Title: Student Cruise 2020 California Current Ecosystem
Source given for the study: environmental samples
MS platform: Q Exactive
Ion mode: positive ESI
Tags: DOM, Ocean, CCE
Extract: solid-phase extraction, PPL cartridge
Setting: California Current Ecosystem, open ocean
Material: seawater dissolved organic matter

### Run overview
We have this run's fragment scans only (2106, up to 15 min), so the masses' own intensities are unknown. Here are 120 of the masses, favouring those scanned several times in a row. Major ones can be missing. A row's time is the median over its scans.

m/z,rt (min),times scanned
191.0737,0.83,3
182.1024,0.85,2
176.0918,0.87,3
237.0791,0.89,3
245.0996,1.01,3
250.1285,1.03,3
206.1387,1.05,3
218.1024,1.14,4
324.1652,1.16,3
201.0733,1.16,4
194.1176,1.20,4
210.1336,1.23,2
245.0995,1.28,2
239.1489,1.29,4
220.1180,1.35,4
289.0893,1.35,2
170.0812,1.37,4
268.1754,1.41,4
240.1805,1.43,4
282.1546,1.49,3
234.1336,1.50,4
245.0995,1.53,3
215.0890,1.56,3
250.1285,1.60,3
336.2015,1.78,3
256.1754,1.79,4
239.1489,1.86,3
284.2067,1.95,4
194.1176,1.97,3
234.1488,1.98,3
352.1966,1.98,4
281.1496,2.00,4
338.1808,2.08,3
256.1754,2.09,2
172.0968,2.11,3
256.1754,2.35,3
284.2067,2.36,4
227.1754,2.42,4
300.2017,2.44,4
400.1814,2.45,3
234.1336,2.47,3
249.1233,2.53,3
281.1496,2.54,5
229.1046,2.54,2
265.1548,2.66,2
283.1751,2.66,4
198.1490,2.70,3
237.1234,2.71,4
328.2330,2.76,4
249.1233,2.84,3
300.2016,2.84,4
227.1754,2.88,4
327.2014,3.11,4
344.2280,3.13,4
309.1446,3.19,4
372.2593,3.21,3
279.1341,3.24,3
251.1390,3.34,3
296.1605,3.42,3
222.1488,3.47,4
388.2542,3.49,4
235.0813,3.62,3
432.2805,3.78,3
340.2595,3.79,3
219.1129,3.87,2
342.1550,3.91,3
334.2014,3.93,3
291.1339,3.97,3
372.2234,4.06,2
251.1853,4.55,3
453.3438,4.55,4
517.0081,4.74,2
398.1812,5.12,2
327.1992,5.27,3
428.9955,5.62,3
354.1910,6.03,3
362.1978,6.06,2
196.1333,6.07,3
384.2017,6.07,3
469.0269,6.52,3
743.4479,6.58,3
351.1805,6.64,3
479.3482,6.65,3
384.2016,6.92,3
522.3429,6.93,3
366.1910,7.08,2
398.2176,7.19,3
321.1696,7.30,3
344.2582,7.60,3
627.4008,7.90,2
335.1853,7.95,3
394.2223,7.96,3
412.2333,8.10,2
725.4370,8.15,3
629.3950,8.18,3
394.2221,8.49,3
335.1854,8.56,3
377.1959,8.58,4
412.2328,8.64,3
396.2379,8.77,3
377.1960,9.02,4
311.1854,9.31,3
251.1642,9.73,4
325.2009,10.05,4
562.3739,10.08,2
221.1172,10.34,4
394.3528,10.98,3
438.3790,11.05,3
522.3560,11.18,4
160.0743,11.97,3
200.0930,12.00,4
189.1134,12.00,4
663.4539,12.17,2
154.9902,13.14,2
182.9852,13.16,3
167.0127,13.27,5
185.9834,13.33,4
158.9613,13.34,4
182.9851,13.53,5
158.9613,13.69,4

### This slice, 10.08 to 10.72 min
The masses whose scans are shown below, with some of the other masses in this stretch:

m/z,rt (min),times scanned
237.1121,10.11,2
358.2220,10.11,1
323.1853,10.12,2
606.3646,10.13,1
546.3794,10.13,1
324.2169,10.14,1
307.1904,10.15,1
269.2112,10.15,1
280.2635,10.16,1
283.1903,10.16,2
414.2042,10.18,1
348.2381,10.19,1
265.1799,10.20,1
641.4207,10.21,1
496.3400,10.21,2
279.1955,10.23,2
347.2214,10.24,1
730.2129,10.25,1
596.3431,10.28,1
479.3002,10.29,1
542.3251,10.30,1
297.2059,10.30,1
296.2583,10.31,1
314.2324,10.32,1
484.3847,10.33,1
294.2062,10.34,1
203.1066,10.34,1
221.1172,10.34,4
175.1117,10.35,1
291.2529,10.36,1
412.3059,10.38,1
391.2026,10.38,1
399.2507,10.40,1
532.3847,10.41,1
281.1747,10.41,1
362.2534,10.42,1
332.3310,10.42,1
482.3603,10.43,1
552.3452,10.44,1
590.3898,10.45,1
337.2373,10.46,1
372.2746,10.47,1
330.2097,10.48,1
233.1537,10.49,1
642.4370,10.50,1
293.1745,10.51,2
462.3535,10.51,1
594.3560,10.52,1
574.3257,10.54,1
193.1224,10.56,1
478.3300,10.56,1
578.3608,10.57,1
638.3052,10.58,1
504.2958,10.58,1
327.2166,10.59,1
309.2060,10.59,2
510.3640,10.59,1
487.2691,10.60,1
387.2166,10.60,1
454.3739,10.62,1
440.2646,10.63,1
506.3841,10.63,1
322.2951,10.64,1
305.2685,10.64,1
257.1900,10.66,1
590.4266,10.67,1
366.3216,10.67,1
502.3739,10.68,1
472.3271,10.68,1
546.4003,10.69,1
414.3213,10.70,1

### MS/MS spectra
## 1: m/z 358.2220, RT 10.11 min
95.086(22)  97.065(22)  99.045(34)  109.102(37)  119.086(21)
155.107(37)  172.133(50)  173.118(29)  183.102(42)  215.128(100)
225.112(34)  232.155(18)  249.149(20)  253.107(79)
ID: Tentative composition C18H32NO6+. A better scan would help confirm this.
Annotated peaks: 249.149 = C15H21O3+ | 232.155 = C11H22NO4+ loss of C7H10O2 | 225.112 = C12H17O4+ loss of C6H15NO2 | 215.128 = C11H19O4+ loss of C7H13NO2 | 183.102 = C10H15O3+ loss of C8H17NO3 | 173.118 = C9H17O3+ loss of C9H15NO3 | 172.133 = C9H18NO2+ loss of C9H14O4 | 155.107 = C9H15O2+ | 119.086 = C9H11+ | 109.102 = C8H13+ | 99.045 = C5H7O2+ | 97.065 = C6H9O+ | 95.086 = C7H11+

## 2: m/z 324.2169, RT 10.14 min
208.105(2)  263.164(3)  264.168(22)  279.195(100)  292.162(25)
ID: The ion is C18H30NO4+.
Annotated peaks: 279.195 = C17H27O3+ loss of CH3NO

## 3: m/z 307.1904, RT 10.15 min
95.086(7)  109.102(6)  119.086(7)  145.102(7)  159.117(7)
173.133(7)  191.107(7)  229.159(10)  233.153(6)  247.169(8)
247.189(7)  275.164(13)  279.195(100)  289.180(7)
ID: The ion is C18H27O4+.
Annotated peaks: 289.180 = C18H25O3+ loss of H2O | 279.195 = C17H27O3+ loss of CO | 233.153 = C15H21O2+ loss of C3H6O2 | 229.159 = C16H21O+ loss of C2H6O3 | 191.107 = C12H15O2+ loss of C6H12O2 | 173.133 = C13H17+ loss of C5H10O4 | 159.117 = C12H15+ loss of C6H12O4 | 145.102 = C11H13+ loss of C7H14O4 | 119.086 = C9H11+ loss of C9H16O4 | 109.102 = C8H13+ loss of C10H14O4 | 95.086 = C7H11+

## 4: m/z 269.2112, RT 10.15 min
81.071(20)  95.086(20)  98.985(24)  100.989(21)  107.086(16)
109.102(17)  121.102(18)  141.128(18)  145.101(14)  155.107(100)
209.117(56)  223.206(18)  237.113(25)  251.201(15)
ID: Tentatively the lipid FA 16:2;O (C16H28O3, [M+H]+).
Annotated peaks: 251.201 = C16H27O2+ loss of H2O | 223.206 = C15H27O+ loss of CH2O2 | 155.107 = C9H15O2+ loss of C7H14O | 145.101 = C11H13+ | 141.128 = C9H17O+ loss of C7H12O2 | 121.102 = C9H13+ loss of C7H16O3 | 109.102 = C8H13+ loss of C8H16O3 | 107.086 = C8H11+ loss of C8H18O3 | 95.086 = C7H11+ loss of C9H18O3 | 81.071 = C6H9+ loss of C10H20O3

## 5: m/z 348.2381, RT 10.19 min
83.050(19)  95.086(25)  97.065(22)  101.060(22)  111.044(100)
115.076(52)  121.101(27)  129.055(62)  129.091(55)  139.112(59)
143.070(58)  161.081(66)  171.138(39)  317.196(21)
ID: Ion C17H34NO6+, likely [M+NH4]+ of C17H30O6; structure open. Class: Fatty Acyls.
Annotated peaks: 317.196 = C16H29O6+ loss of CH5N | 171.138 = C10H19O2+ loss of C7H15NO4 | 161.081 = C7H13O4+ loss of C10H21NO2 | 143.070 = C7H11O3+ | 139.112 = C9H15O+ | 129.091 = C7H13O2+ | 129.055 = C6H9O3+ | 121.101 = C9H13+ | 115.076 = C6H11O2+ | 111.044 = C6H7O2+ | 101.060 = C5H9O2+ | 97.065 = C6H9O+ | 95.086 = C7H11+ | 83.050 = C5H7O+

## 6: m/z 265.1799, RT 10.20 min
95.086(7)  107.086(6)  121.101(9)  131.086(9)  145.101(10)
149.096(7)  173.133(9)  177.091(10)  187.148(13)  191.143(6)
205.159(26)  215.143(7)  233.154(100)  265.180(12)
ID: Level 3: related to the [M+H]+ ion of 9a-hydroxy-3,4a,5-trimethyl-5,6,7,8,8a,9-hexahydro-4H-benzo[f][1]benzofuran-2-one, CC1=C2CC3(C)C(C)CCCC3CC2(O)OC1=O, with +CH2 (+14.0157 Da). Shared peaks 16, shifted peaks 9. Likely C16H24O3, observed as [M+H]+. Treat the relationship as a lead only.
Annotated peaks: 265.180 = C16H25O3+ (precursor) | 233.154 = C15H21O2+ loss of CH4O | 215.143 = C15H19O+ | 205.159 = C14H21O+ loss of C2H4O2 | 187.148 = C14H19+ loss of C2H6O3 | 177.091 = C11H13O2+ loss of C5H12O | 173.133 = C13H17+ loss of C3H8O3 | 149.096 = C10H13O+ loss of C6H12O2 | 145.101 = C11H13+ loss of C5H12O3 | 131.086 = C10H11+ loss of C6H14O3 | 121.101 = C9H13+ loss of C7H12O3 | 107.086 = C8H11+ loss of C8H14O3 | 95.086 = C7H11+ loss of C9H14O3

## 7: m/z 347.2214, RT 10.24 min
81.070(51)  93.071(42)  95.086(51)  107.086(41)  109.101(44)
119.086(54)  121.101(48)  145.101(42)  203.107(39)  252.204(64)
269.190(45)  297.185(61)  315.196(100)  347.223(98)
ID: The ion is C21H31O4+.
Annotated peaks: 347.223 = C21H31O4+ (precursor) | 315.196 = C20H27O3+ loss of CH4O | 297.185 = C20H25O2+ | 269.190 = C19H25O+ loss of C2H6O3 | 203.107 = C13H15O2+ loss of C8H16O2 | 145.101 = C11H13+ | 121.101 = C9H13+ | 119.086 = C9H11+ | 109.101 = C8H13+ | 107.086 = C8H11+ | 95.086 = C7H11+ | 93.071 = C7H9+ | 81.070 = C6H9+

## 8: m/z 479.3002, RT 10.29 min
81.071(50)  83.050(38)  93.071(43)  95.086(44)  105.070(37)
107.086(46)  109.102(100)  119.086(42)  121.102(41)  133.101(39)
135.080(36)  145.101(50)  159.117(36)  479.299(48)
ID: The ion is C27H43O7+.
Annotated peaks: 479.299 = C27H43O7+ (precursor) | 159.117 = C12H15+ | 145.101 = C11H13+ | 135.080 = C9H11O+ | 121.102 = C9H13+ | 119.086 = C9H11+ | 109.102 = C8H13+ | 107.086 = C8H11+ | 105.070 = C8H9+ | 95.086 = C7H11+ | 93.071 = C7H9+ | 83.050 = C5H7O+ | 81.071 = C6H9+

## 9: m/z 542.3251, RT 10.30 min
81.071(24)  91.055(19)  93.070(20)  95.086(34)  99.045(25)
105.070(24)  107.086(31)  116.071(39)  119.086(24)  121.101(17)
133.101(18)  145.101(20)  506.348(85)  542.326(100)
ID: Low-mass fragments fit 121.101 C9H13+, 119.086 C9H11+, 116.071 C5H10NO2+, 107.086 C8H11+, 105.070 C8H9+, 99.045 C5H7O2+, 95.086 C7H11+, 93.070 C7H9+, 91.055 C7H7+, 81.071 C6H9+. Possible markers: 91.055 (benzyl or tropylium). No formula scored well. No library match.

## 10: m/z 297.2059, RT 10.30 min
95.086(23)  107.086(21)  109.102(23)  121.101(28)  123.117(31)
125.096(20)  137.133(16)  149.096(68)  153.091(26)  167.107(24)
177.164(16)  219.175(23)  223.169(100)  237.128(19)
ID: The ion is C17H29O4+.
Annotated peaks: 223.169 = C14H23O2+ loss of C3H6O2 | 219.175 = C15H23O+ loss of C2H6O3 | 177.164 = C13H21+ loss of C4H8O4 | 167.107 = C10H15O2+ loss of C7H14O2 | 153.091 = C9H13O2+ loss of C8H16O2 | 149.096 = C10H13O+ loss of C7H16O3 | 137.133 = C10H17+ loss of C7H12O4 | 125.096 = C8H13O+ loss of C9H16O3 | 123.117 = C9H15+ loss of C8H14O4 | 121.101 = C9H13+ loss of C8H16O4 | 109.102 = C8H13+ loss of C9H16O4 | 107.086 = C8H11+ loss of C9H18O4 | 95.086 = C7H11+

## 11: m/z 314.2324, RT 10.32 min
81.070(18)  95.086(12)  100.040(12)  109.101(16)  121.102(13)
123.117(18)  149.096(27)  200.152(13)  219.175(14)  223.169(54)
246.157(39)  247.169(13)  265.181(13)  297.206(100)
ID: Ion C17H32NO4+, likely [M+NH4]+ of C17H28O4; structure open.
Annotated peaks: 297.206 = C17H29O4+ loss of NH3 | 265.181 = C16H25O3+ | 247.169 = C16H23O2+ | 223.169 = C14H23O2+ loss of C3H9NO2 | 219.175 = C15H23O+ | 149.096 = C10H13O+ | 123.117 = C9H15+ loss of C8H17NO4 | 121.102 = C9H13+ loss of C8H19NO4 | 109.101 = C8H13+ | 95.086 = C7H11+ | 81.070 = C6H9+

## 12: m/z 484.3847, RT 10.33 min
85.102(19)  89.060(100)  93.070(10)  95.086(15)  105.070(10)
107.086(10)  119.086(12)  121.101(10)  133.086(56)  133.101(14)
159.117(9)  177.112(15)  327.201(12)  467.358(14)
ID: Ion C24H54NO8+, likely [M+NH4]+ of C24H50O8; structure open. Class: Organooxygen compounds.
Annotated peaks: 467.358 = C24H51O8+ loss of NH3 | 177.112 = C8H17O4+ | 159.117 = C12H15+ | 121.101 = C9H13+ | 119.086 = C9H11+ | 107.086 = C8H11+ | 105.070 = C8H9+ | 95.086 = C7H11+ | 93.070 = C7H9+ | 89.060 = C4H9O2+ | 85.102 = C6H13+
Structure candidates for C24H50O8 [M+NH4]+, most likely first: CCCCCCCCCCOCCOCCOCCOCCOCCOCCOCCO (0.50) | other (0.50)

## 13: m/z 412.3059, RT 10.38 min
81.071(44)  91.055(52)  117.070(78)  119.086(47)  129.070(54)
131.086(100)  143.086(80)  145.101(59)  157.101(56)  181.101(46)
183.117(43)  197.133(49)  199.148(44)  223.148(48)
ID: The ion is C23H42NO5+.
Annotated peaks: 223.148 = C17H19+ | 199.148 = C15H19+ | 197.133 = C15H17+ | 183.117 = C14H15+ | 181.101 = C14H13+ | 157.101 = C12H13+ | 145.101 = C11H13+ | 143.086 = C11H11+ | 131.086 = C10H11+ | 129.070 = C10H9+ | 119.086 = C9H11+ | 117.070 = C9H9+ | 91.055 = C7H7+ | 81.071 = C6H9+

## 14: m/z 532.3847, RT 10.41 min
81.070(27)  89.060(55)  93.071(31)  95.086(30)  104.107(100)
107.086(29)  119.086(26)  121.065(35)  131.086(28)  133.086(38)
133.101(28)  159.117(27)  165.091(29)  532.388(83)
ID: Tentative composition C28H54NO8+.
Annotated peaks: 532.388 = C28H54NO8+ (precursor) | 165.091 = C10H13O2+ | 159.117 = C12H15+ | 131.086 = C10H11+ | 121.065 = C8H9O+ | 119.086 = C9H11+ | 107.086 = C8H11+ | 104.107 = C5H14NO+ | 95.086 = C7H11+ | 93.071 = C7H9+ | 81.070 = C6H9+

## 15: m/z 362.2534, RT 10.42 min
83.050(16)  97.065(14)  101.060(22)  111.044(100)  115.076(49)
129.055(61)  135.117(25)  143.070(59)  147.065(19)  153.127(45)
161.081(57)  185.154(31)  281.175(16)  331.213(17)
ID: Ion C18H36NO6+, likely [M+NH4]+ of C18H32O6; structure open. Class: Fatty Acyls.
Annotated peaks: 331.213 = C17H31O6+ loss of CH5N | 281.175 = C16H25O4+ | 185.154 = C11H21O2+ loss of C7H15NO4 | 161.081 = C7H13O4+ | 153.127 = C10H17O+ | 147.065 = C6H11O4+ | 143.070 = C7H11O3+ | 135.117 = C10H15+ | 129.055 = C6H9O3+ | 115.076 = C6H11O2+ | 111.044 = C6H7O2+ | 101.060 = C5H9O2+ | 97.065 = C6H9O+ | 83.050 = C5H7O+

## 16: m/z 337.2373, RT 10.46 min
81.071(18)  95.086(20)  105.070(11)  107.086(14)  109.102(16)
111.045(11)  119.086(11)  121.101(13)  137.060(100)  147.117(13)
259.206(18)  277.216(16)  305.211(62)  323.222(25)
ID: The ion is C20H33O4+.
Annotated peaks: 323.222 = C19H31O4+ loss of CH2 | 305.211 = C19H29O3+ loss of CH4O | 259.206 = C18H27O+ loss of C2H6O3 | 147.117 = C11H15+ loss of C9H18O4 | 137.060 = C8H9O2+ | 121.101 = C9H13+ | 119.086 = C9H11+ | 111.045 = C6H7O2+ | 109.102 = C8H13+ | 107.086 = C8H11+ | 105.070 = C8H9+ | 95.086 = C7H11+ | 81.071 = C6H9+

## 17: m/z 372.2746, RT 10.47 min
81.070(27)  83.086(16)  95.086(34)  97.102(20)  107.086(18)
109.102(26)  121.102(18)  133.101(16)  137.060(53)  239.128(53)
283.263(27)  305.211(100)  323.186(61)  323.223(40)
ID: Ion C20H38NO5+, likely [M+NH4]+ of C20H34O5; structure open.
Annotated peaks: 323.223 = C19H31O4+ | 305.211 = C19H29O3+ | 137.060 = C8H9O2+ | 121.102 = C9H13+ | 109.102 = C8H13+ | 107.086 = C8H11+ | 97.102 = C7H13+ | 95.086 = C7H11+ | 83.086 = C6H11+ | 81.070 = C6H9+

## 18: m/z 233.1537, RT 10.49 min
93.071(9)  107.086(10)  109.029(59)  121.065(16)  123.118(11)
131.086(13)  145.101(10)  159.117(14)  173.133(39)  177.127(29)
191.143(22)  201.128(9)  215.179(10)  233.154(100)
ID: The ion is C15H21O2+.
Annotated peaks: 233.154 = C15H21O2+ (precursor) | 201.128 = C14H17O+ loss of CH4O | 191.143 = C13H19O+ loss of C2H2O | 177.127 = C12H17O+ loss of C3H4O | 173.133 = C13H17+ loss of C2H4O2 | 159.117 = C12H15+ loss of C3H6O2 | 145.101 = C11H13+ loss of C4H8O2 | 131.086 = C10H11+ loss of C5H10O2 | 123.118 = C9H15+ loss of C6H6O2 | 121.065 = C8H9O+ loss of C7H12O | 109.029 = C6H5O2+ loss of C9H16 | 107.086 = C8H11+ loss of C7H10O2 | 93.071 = C7H9+ loss of C8H12O2

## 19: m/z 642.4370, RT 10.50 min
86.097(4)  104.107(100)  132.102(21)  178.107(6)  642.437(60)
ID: Tentative composition C38H60NO7+.
Annotated peaks: 642.437 = C38H60NO7+ (precursor) | 178.107 = C7H16NO4+ | 132.102 = C6H14NO2+ | 104.107 = C5H14NO+ | 86.097 = C5H12N+
Structure candidates for C38H59NO7 [M+H]+, most likely first: CCC=CCC=CCC=CCC=CCC=CCC=CCC=CCC=CCCC(=O)OCC(O)COC(OCC[N+](C)(C)C)C(=O)[O-] (in silico) (0.14) | other (0.86)

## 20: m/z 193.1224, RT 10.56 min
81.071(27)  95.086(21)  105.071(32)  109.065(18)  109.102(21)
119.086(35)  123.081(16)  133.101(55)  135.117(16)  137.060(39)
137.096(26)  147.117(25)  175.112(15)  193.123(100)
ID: The ion is C12H17O2+.
Annotated peaks: 193.123 = C12H17O2+ (precursor) | 175.112 = C12H15O+ loss of H2O | 147.117 = C11H15+ loss of CH2O2 | 137.096 = C9H13O+ loss of C3H4O | 137.060 = C8H9O2+ loss of C4H8 | 135.117 = C10H15+ loss of C2H2O2 | 123.081 = C8H11O+ loss of C4H6O | 119.086 = C9H11+ loss of C3H6O2 | 109.102 = C8H13+ loss of C4H4O2 | 109.065 = C7H9O+ loss of C5H8O | 105.071 = C8H9+ loss of C4H8O2 | 95.086 = C7H11+ loss of C5H6O2 | 81.071 = C6H9+ loss of C6H8O2

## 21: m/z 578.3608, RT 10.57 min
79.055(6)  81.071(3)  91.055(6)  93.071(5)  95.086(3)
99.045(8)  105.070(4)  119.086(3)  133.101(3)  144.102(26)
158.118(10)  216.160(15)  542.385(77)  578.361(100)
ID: Precursor loses HCl to 542.385. Low-mass fragments fit 158.118 C8H16NO2+, 144.102 C7H14NO2+, 105.070 C8H9+, 99.045 C5H7O2+, 93.071 C7H9+, 91.055 C7H7+, 79.055 C6H7+. No formula scored well. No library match.

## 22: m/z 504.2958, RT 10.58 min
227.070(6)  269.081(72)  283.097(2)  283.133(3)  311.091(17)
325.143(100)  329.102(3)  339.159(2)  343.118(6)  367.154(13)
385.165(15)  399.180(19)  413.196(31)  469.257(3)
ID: Tentative composition C28H42NO7+. Another ion of the same compound would help confirm this. Much of the strong signal is not assigned to this ion.

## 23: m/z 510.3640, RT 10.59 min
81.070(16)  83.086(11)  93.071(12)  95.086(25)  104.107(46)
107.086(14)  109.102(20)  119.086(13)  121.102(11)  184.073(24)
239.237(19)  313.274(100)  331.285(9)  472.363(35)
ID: Tentative composition C25H52NO9+.
Annotated peaks: 331.285 = C19H39O4+ loss of C6H13NO5 | 313.274 = C19H37O3+ loss of C6H15NO6 | 239.237 = C16H31O+ | 121.102 = C9H13+ | 119.086 = C9H11+ | 109.102 = C8H13+ | 107.086 = C8H11+ | 95.086 = C7H11+ | 93.071 = C7H9+ | 83.086 = C6H11+ | 81.070 = C6H9+

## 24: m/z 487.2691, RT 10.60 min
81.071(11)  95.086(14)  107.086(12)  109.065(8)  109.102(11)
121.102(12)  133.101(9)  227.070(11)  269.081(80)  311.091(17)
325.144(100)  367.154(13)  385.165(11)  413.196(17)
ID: Ion C28H39O7+, likely [M+H]+ of C28H38O7; structure open.
Annotated peaks: 385.165 = C22H25O6+ loss of C6H14O | 325.144 = C20H21O4+ loss of C8H18O3 | 269.081 = C16H13O4+ | 227.070 = C14H11O3+ | 121.102 = C9H13+ | 109.102 = C8H13+ | 109.065 = C7H9O+ | 107.086 = C8H11+ | 95.086 = C7H11+ | 81.071 = C6H9+

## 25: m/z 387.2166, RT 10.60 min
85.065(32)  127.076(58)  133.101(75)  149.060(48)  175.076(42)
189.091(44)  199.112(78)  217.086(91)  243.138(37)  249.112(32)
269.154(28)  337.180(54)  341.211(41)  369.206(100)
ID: The ion is C23H31O5+.
Annotated peaks: 369.206 = C23H29O4+ loss of H2O | 341.211 = C22H29O3+ loss of CH2O2 | 337.180 = C22H25O3+ | 269.154 = C18H21O2+ loss of C5H10O3 | 249.112 = C14H17O4+ loss of C9H14O | 243.138 = C16H19O2+ loss of C7H12O3 | 217.086 = C13H13O3+ loss of C10H18O2 | 199.112 = C14H15O+ loss of C9H16O4 | 189.091 = C12H13O2+ loss of C11H18O3 | 175.076 = C11H11O2+ | 149.060 = C9H9O2+ | 127.076 = C7H11O2+ | 85.065 = C5H9O+

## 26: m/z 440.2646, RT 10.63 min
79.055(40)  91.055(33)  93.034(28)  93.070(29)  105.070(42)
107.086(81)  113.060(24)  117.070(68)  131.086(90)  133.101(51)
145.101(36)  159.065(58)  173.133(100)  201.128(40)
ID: Ion C23H38NO7+, likely [M+NH4]+ of C23H34O7; structure open.
Annotated peaks: 201.128 = C14H17O+ | 173.133 = C13H17+ | 159.065 = C7H11O4+ | 145.101 = C11H13+ | 131.086 = C10H11+ | 117.070 = C9H9+ | 113.060 = C6H9O2+ | 107.086 = C8H11+ | 105.070 = C8H9+ | 93.070 = C7H9+ | 93.034 = C6H5O+ | 91.055 = C7H7+ | 79.055 = C6H7+

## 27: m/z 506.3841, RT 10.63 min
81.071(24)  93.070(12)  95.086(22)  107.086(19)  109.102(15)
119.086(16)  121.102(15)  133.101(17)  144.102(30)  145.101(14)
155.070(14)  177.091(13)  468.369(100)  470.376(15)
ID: The ion is C30H52NO5+.
Annotated peaks: 468.369 = C27H50NO5+ loss of C3H2 | 177.091 = C11H13O2+ | 155.070 = C8H11O3+ | 145.101 = C11H13+ | 121.102 = C9H13+ | 119.086 = C9H11+ | 109.102 = C8H13+ | 107.086 = C8H11+ | 95.086 = C7H11+ | 93.070 = C7H9+ | 81.071 = C6H9+

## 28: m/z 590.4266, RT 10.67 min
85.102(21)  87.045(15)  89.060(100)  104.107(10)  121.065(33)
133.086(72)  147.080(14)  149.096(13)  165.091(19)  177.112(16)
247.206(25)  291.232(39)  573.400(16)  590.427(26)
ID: The ion is C31H60NO9+. Class: Phenol ethers.
Annotated peaks: 590.427 = C31H60NO9+ (precursor) | 573.400 = C31H57O9+ loss of NH3 | 291.232 = C19H31O2+ | 247.206 = C17H27O+ | 165.091 = C10H13O2+ | 149.096 = C10H13O+ | 147.080 = C10H11O+ | 121.065 = C8H9O+ | 87.045 = C4H7O2+ | 85.102 = C6H13+

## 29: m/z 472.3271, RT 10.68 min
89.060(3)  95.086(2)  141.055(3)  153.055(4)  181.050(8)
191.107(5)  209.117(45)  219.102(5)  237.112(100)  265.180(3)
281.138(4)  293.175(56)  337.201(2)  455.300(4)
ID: Ion C25H46NO7+, likely [M+NH4]+ of C25H42O7; structure open.
Annotated peaks: 237.112 = C13H17O4+ | 219.102 = C13H15O3+ | 209.117 = C12H17O3+ | 191.107 = C12H15O2+ | 181.050 = C9H9O4+

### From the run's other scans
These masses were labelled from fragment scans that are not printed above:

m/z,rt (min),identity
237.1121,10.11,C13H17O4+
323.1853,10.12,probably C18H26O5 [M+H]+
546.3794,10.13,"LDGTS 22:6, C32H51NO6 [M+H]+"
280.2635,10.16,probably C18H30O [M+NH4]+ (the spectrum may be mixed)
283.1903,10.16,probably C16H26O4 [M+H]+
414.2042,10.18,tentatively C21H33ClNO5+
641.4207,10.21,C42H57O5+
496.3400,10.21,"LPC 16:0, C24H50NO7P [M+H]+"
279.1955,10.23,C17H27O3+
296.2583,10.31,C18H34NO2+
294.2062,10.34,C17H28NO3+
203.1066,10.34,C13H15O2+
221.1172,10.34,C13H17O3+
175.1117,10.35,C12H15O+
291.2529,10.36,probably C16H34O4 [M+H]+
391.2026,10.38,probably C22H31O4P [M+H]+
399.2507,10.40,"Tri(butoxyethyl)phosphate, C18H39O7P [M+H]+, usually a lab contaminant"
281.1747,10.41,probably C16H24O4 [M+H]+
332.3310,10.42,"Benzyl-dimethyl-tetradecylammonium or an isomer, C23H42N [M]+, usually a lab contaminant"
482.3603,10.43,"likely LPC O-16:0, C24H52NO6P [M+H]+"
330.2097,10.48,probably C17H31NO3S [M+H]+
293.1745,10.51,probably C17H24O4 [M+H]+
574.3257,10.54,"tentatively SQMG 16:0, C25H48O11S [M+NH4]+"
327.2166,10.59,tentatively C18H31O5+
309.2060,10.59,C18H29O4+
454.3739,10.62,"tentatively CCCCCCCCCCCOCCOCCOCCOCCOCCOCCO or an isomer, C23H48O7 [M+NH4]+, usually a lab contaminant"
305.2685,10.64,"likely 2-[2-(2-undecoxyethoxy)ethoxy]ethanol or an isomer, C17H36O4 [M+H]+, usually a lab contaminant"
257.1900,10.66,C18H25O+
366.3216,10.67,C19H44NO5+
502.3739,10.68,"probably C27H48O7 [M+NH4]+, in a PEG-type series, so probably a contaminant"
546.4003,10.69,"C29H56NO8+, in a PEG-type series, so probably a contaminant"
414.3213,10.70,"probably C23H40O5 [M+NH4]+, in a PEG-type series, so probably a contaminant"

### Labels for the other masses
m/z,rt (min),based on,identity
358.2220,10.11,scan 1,tentatively C18H32NO6+
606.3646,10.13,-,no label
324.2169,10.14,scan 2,C18H30NO4+
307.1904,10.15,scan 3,C18H27O4+
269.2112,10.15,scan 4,"tentatively FA 16:2;O, C16H28O3 [M+H]+"
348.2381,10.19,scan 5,probably C17H30O6 [M+NH4]+
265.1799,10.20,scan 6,probably C16H24O3 [M+H]+
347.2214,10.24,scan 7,C21H31O4+
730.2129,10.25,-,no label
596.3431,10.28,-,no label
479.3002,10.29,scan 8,C27H43O7+
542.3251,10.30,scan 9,no label
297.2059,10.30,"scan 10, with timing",probably [M+H]+ of the molecule that gives 314.2324 (C17H28O4)
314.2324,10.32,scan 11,probably C17H28O4 [M+NH4]+
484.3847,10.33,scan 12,probably C24H50O8 [M+NH4]+
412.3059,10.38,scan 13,C23H42NO5+
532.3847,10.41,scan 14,tentatively C28H54NO8+
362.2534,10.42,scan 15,probably C18H32O6 [M+NH4]+
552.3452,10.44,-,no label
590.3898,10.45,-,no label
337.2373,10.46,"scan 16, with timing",probably [M+H-H2O]+ of the molecule that gives 372.2746 (C20H34O5)
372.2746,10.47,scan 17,probably C20H34O5 [M+NH4]+
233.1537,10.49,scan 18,C15H21O2+
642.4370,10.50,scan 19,tentatively C38H60NO7+
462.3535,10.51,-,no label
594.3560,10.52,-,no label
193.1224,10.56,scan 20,C12H17O2+
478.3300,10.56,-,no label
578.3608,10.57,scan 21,no label
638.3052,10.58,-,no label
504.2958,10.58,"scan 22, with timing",probably [M+NH4]+ of the molecule that gives 487.2691 (C28H38O7)
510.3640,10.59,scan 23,tentatively C25H52NO9+
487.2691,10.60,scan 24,probably C28H38O7 [M+H]+
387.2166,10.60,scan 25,C23H31O5+
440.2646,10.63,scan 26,probably C23H34O7 [M+NH4]+
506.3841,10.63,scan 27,C30H52NO5+
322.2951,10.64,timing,"probably [M+NH4]+ of the molecule that gives 305.2685 (likely 2-[2-(2-undecoxyethoxy)ethoxy]ethanol or an isomer), usually a lab contaminant"
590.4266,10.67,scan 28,"C31H60NO9+, in a PEG-type series, so probably a contaminant"
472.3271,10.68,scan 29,probably C25H42O7 [M+NH4]+

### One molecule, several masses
- At 10.32 min, 2 masses probably come from one molecule, C17H28O4: 314.2324 [M+NH4]+ and 297.2059 [M+H]+.
- At 10.47 min, 2 masses probably come from one molecule, C20H34O5: 372.2746 [M+NH4]+ and 337.2373 [M+H-H2O]+.
- At 10.60 min, 2 masses probably come from one molecule, C28H38O7: 487.2691 [M+H]+ and 504.2958 [M+NH4]+.
- At 10.64 min, 2 masses probably come from one molecule, likely 2-[2-(2-undecoxyethoxy)ethoxy]ethanol or an isomer (C17H36O4), usually a lab contaminant: 305.2685 [M+H]+ and 322.2951 [M+NH4]+.